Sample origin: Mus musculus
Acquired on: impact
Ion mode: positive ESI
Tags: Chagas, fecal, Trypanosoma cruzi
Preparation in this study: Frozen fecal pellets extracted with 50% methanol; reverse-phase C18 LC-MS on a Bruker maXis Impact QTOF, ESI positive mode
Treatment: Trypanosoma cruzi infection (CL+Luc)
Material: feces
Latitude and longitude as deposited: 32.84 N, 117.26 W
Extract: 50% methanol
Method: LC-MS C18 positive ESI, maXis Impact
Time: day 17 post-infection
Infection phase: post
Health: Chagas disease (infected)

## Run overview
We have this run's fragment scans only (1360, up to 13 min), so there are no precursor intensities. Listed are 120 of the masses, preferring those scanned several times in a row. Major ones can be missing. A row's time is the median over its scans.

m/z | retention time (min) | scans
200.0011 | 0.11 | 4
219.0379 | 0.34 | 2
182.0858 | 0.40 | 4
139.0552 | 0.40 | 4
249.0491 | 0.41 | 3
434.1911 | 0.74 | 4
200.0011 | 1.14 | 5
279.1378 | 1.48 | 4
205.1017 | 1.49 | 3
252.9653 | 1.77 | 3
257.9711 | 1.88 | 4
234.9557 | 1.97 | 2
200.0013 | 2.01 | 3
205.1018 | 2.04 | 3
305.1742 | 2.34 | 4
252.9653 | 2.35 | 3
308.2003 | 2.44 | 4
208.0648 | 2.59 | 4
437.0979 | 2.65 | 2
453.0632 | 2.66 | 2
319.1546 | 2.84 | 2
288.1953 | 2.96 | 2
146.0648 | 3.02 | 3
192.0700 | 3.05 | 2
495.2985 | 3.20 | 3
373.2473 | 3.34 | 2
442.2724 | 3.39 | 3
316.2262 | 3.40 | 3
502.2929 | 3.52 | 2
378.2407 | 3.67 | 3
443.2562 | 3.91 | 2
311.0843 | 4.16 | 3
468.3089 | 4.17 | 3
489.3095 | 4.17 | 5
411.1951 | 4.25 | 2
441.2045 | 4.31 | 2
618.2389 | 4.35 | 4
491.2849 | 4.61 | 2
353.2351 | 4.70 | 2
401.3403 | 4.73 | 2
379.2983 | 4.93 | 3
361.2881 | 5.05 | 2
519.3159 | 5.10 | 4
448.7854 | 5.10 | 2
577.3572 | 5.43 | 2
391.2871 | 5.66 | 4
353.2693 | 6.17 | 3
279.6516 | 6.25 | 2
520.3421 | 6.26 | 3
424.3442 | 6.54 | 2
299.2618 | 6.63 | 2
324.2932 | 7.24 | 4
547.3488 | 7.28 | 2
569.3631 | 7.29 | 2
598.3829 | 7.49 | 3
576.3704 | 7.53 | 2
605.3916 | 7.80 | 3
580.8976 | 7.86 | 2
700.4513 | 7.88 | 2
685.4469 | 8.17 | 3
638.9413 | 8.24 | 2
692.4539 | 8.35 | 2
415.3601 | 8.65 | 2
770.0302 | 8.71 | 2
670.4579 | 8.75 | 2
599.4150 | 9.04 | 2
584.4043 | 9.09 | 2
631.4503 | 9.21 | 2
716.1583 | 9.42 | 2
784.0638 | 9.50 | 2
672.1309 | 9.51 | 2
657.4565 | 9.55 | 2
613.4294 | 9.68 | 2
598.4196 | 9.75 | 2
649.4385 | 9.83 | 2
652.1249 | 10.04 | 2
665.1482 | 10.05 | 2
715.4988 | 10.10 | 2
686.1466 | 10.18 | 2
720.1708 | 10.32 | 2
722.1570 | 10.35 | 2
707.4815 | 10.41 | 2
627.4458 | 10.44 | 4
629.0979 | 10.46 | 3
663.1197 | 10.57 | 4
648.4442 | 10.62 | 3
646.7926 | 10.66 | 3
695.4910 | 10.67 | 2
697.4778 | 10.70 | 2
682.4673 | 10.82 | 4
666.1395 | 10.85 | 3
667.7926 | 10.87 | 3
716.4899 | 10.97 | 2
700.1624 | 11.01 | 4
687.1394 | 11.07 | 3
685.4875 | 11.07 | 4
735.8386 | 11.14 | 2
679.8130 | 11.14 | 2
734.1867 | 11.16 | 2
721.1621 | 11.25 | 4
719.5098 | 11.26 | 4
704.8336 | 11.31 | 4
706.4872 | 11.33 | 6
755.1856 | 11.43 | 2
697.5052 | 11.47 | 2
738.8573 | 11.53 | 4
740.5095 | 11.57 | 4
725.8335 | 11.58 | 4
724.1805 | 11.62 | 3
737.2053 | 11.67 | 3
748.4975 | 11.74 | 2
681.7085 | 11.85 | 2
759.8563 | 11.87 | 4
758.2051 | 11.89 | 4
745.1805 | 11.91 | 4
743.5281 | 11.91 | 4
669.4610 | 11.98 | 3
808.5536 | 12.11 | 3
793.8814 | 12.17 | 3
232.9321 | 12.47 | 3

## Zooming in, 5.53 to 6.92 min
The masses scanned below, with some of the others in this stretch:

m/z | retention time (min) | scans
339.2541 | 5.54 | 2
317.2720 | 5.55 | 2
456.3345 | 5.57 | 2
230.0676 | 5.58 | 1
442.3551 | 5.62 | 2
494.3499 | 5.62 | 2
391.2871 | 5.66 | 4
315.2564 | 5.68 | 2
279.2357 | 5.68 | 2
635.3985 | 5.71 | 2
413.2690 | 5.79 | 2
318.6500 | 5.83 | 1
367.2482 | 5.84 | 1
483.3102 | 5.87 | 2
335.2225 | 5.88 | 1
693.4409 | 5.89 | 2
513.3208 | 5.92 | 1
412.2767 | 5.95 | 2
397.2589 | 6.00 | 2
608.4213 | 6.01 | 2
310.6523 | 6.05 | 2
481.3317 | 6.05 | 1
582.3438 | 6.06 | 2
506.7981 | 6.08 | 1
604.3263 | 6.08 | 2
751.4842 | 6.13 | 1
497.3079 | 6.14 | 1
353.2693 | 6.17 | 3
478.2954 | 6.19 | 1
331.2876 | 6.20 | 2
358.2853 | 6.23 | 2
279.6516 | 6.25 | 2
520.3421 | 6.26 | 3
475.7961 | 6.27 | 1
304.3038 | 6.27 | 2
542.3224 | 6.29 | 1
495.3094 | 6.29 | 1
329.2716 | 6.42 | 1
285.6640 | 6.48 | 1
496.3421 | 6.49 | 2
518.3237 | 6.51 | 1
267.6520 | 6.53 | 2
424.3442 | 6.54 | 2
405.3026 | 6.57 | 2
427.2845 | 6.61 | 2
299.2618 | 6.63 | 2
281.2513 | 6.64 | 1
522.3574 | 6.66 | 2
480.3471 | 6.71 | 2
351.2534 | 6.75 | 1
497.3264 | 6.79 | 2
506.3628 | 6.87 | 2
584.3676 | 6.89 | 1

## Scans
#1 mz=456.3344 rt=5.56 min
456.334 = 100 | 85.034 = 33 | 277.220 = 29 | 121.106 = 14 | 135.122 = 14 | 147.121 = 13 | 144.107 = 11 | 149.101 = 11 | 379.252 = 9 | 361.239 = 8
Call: Best ion formula, uncertain: C25H46NO6+.

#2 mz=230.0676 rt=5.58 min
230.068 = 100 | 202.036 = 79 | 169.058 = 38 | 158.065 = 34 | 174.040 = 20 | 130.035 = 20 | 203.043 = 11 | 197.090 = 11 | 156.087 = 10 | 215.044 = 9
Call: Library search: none. Formula candidates: C10H16NOS2+, score 0.31. Mass differences fit C2H4 to 202.036.

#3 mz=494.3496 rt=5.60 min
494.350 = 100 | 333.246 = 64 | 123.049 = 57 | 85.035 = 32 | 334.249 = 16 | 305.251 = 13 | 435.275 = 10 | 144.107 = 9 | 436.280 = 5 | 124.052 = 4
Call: Best ion formula, uncertain: C28H48NO6+. This scan alone may not settle the call.

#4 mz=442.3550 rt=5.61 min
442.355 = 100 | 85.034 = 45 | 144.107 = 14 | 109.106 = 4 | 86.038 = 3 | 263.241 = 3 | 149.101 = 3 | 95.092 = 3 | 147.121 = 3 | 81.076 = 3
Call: Best ion formula, uncertain: C25H48NO5+.

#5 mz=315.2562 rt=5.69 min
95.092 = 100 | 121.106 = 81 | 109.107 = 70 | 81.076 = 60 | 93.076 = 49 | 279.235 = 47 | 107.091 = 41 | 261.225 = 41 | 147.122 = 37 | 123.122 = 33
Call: Ion C18H35O4+, likely [M+H]+ of C18H34O4; structure open. Some main peaks are unassigned, so the spectrum may be mixed.

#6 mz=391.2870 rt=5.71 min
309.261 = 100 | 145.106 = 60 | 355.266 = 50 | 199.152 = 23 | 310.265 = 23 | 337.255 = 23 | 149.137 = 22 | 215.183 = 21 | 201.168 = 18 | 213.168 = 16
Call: Ion formula C24H39O4+; adduct and structure open. This scan alone may not settle the call. Some main peaks are unassigned, so the spectrum may be mixed.

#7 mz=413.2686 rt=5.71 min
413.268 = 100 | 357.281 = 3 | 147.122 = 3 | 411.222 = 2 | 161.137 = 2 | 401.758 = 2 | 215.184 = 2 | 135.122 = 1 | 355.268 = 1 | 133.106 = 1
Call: Ion C24H38NaO4+, likely [M+Na]+ of C24H38O4; structure open.

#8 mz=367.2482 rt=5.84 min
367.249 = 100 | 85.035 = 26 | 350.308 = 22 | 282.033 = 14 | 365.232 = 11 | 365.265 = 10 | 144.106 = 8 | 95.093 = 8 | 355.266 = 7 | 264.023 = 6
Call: Best ion formula, uncertain: C21H35O5+. This scan alone may not settle the call.

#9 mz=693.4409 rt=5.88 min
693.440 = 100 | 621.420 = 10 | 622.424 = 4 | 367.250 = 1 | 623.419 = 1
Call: Likely CCCCCCCCCCOCCOCCOCCOCCOCCOCCOCCOCCOCCOCCOCCC(=O)O or a close isomer (C33H66O13, [M+Na]+).

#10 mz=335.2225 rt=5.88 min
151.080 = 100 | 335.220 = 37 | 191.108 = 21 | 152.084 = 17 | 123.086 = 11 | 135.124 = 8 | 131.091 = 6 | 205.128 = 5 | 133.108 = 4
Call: Best ion formula, uncertain: C20H31O4+. This scan alone may not settle the call. Some main peaks are unassigned, so the spectrum may be mixed.

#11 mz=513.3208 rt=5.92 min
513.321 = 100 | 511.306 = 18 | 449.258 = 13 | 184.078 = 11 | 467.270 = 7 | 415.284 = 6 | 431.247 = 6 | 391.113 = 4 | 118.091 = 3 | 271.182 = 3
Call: Best ion formula, uncertain: C29H46NaO6+. This scan alone may not settle the call.

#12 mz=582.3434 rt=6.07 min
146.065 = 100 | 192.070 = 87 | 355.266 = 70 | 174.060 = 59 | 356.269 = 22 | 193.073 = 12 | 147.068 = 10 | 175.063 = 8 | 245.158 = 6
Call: Best ion formula, uncertain: C34H48NO7+. This scan alone may not settle the call.

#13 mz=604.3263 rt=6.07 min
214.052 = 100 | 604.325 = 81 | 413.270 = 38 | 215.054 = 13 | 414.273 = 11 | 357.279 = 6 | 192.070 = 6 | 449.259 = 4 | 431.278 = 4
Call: Best ion formula, uncertain: C34H47NNaO7+.
Chance of each structure for C34H47NO7 [M+Na]+:
0.23 CC(CCC(=O)O)C1CCC2C3C(O)CC4CC(OC(=O)CC5C(=O)Nc6ccccc65)CCC4(C)C3CC(O)C12C (in silico)
0.77 something else
Annotated peaks:
214.052 C12H8NO3+
604.325 C34H47NNaO7+ (precursor)

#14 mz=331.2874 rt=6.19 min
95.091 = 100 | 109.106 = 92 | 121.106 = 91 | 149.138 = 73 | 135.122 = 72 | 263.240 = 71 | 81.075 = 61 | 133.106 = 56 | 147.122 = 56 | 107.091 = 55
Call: Ion C19H39O4+, likely [M+H]+ of C19H38O4; structure open. Some main peaks are unassigned, so the spectrum may be mixed.

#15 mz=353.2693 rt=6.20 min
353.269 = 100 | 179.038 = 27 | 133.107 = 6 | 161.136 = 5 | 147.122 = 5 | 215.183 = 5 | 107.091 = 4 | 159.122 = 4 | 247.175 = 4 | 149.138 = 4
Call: Comes out with scan 14, and together they fit one molecule, C19H38O4, as [M+H]+ there and [M+Na]+ here. From this scan alone: Best ion formula, uncertain: C21H37O4+. This scan alone may not settle the call.

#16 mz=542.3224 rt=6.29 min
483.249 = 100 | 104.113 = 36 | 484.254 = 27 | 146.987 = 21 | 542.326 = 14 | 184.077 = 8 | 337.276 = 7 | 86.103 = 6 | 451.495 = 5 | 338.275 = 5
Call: Best ion formula, uncertain: C26H50NNaO7P+.
Annotated peaks:
184.077 C12H10NO+
483.249 C23H41NaO7P+ (C3H9N lost)
542.326 C26H50NNaO7P+ (precursor)

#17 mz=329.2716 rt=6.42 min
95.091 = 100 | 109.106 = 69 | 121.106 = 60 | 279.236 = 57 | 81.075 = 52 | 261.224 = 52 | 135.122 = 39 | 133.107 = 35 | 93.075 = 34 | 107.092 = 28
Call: Best ion formula, uncertain: C19H37O4+. This scan alone may not settle the call. Some main peaks are unassigned, so the spectrum may be mixed.

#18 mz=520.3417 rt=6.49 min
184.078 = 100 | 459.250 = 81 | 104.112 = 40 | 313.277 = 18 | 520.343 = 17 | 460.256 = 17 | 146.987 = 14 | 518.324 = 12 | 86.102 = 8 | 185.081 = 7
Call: Tentatively the lipid LPC 18:2 (C26H50NO7P, [M+H]+).

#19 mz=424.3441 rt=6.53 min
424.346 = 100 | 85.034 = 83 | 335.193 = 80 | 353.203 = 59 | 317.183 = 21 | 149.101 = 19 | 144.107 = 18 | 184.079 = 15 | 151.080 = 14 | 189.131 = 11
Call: Best ion formula, uncertain: C25H46NO4+. Some main peaks are unassigned, so the spectrum may be mixed.

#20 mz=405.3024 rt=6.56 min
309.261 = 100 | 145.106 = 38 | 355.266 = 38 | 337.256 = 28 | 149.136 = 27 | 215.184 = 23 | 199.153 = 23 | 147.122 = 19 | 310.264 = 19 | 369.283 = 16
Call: Best ion formula, uncertain: C25H41O4+. This scan alone may not settle the call. Some main peaks are unassigned, so the spectrum may be mixed.

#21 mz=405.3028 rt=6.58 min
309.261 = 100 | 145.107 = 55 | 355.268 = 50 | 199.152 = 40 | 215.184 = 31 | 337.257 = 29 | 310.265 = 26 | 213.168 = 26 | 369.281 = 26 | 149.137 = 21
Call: Best ion formula, uncertain: C25H41O4+. This scan alone may not settle the call. Some main peaks are unassigned, so the spectrum may be mixed.

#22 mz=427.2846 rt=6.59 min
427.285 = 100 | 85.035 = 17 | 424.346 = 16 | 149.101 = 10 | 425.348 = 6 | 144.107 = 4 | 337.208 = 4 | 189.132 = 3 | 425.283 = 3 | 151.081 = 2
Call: Best ion formula, uncertain: C25H40NaO4+. This ion alone may not settle the call.

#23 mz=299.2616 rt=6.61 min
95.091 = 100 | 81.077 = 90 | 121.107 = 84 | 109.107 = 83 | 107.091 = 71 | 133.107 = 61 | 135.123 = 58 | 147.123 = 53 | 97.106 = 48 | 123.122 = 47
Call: Best ion formula, uncertain: C18H35O3+. This ion alone may not settle the call. Some main peaks are unassigned, so the spectrum may be mixed.

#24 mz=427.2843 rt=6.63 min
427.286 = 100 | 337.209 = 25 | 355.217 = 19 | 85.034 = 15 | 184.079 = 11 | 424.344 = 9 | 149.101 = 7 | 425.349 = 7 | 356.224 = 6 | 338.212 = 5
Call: Best ion formula, uncertain: C25H40NaO4+. This ion alone may not settle the call.

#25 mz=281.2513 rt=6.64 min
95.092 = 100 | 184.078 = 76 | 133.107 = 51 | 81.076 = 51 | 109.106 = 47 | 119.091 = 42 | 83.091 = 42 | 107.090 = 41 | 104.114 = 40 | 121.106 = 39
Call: Ion formula C18H33O2+; adduct and structure open. Some main peaks are unassigned, so the spectrum may be mixed.

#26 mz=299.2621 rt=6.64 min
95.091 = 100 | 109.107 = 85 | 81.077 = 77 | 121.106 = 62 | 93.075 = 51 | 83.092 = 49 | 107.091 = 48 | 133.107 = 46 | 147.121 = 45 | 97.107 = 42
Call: Best ion formula, uncertain: C18H35O3+. This ion alone may not settle the call. Some main peaks are unassigned, so the spectrum may be mixed.

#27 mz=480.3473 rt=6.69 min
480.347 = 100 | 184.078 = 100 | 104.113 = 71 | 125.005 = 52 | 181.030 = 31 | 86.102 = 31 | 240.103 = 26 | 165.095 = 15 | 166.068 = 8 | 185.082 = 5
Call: Ion formula C24H51NO6P+; adduct and structure open. This scan alone may not settle the call. Some main peaks are unassigned, so the spectrum may be mixed.

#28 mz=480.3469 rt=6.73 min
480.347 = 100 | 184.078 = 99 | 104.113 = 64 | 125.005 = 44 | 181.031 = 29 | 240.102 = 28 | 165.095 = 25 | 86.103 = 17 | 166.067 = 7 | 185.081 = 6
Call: Ion formula C24H51NO6P+; adduct and structure open. Some main peaks are unassigned, so the spectrum may be mixed.

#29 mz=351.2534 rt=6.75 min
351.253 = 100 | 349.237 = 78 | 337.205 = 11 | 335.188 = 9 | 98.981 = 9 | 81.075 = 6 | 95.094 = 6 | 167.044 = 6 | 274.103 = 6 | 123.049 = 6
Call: Best ion formula, uncertain: C19H36NaO4+. This ion alone may not settle the call.

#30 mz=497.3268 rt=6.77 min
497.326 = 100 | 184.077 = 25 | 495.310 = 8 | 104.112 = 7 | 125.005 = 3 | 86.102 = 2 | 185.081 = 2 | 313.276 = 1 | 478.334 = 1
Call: Best ion formula, uncertain: C29H46NaO5+. This scan alone may not settle the call.

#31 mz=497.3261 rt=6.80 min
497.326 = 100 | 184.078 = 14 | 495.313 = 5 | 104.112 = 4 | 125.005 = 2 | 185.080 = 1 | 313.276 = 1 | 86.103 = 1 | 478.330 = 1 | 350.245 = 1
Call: Best ion formula, uncertain: C29H46NaO5+. This scan alone may not settle the call.

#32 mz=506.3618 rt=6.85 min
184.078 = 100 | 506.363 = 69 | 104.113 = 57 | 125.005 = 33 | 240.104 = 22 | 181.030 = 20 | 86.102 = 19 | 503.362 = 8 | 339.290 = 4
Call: Ion C26H53NO6P+, likely [M+H]+ of C26H52NO6P; structure open.

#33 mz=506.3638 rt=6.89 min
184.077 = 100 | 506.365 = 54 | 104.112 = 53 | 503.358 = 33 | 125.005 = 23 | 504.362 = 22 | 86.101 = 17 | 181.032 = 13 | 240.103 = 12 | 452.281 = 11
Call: Ion formula C26H53NO6P+; adduct and structure open. This scan alone may not settle the call. Some main peaks are unassigned, so the spectrum may be mixed.

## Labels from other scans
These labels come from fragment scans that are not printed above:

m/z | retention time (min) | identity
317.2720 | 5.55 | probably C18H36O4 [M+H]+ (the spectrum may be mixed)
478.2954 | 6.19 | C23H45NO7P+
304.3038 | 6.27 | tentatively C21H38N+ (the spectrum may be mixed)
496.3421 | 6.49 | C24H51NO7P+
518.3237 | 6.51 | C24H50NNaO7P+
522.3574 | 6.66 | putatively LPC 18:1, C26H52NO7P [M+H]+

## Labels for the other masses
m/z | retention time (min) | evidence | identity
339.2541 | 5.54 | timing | probably [M+Na]+ of the molecule that gives 317.2720 (C18H36O4)
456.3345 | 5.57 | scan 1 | tentatively C25H46NO6+
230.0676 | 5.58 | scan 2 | unknown
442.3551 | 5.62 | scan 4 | tentatively C25H48NO5+
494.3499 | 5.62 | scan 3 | tentatively C28H48NO6+
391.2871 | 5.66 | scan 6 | probably C24H39O4+ (the spectrum may be mixed)
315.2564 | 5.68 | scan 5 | probably C18H34O4 [M+H]+ (the spectrum may be mixed)
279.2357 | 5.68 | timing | probably [M+H-2H2O]+ of the molecule that gives 315.2564 (C18H34O4)
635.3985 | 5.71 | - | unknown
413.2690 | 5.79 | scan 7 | probably C24H38O4 [M+Na]+
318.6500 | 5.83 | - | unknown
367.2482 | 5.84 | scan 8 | tentatively C21H35O5+
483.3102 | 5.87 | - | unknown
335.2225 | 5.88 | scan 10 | tentatively C20H31O4+ (the spectrum may be mixed)
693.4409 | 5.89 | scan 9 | likely CCCCCCCCCCOCCOCCOCCOCCOCCOCCOCCOCCOCCOCCOCCC(=O)O or an isomer, C33H66O13 [M+Na]+, usually a lab contaminant
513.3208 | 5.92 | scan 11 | tentatively C29H46NaO6+
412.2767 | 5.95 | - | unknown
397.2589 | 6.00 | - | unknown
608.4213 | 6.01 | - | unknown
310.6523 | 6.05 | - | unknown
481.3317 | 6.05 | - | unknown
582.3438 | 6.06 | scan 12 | tentatively C34H48NO7+
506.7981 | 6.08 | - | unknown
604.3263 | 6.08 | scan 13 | tentatively C34H47NNaO7+
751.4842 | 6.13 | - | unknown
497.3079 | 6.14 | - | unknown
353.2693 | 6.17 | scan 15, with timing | tentatively C21H37O4+, though it may just be [M+Na]+ of the molecule that gives 331.2876 (C19H38O4)
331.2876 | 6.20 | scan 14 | probably C19H38O4 [M+H]+ (the spectrum may be mixed)
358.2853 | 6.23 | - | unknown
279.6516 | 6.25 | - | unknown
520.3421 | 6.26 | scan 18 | tentatively LPC 18:2, C26H50NO7P [M+H]+
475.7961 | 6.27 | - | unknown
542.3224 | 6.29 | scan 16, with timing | probably [M+Na]+ of the molecule that gives 520.3421 (tentatively LPC 18:2)
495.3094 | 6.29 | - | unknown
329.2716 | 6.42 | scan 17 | tentatively C19H37O4+ (the spectrum may be mixed)
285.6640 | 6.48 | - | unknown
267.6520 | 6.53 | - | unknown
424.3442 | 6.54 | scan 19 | tentatively C25H46NO4+ (the spectrum may be mixed)
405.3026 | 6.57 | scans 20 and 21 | tentatively C25H41O4+ (the spectrum may be mixed)
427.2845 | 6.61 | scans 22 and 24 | tentatively C25H40NaO4+
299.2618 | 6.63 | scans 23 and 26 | tentatively C18H35O3+ (the spectrum may be mixed)
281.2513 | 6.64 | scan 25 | probably C18H33O2+ (the spectrum may be mixed)
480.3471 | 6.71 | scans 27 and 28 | probably C24H51NO6P+ (the spectrum may be mixed)
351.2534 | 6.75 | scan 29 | tentatively C19H36NaO4+
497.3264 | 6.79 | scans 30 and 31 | tentatively C29H46NaO5+
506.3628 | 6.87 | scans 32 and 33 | probably C26H52NO6P [M+H]+
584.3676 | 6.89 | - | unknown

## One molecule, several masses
- At 5.55 min, 2 masses probably come from one molecule, C18H36O4: 317.2720 [M+H]+ and 339.2541 [M+Na]+.
- At 5.68 min, 2 masses probably come from one molecule, C18H34O4: 315.2564 [M+H]+ and 279.2357 [M+H-2H2O]+.
- At 6.26 min, 2 masses probably come from one molecule, tentatively LPC 18:2 (C26H50NO7P): 520.3421 [M+H]+ and 542.3224 [M+Na]+.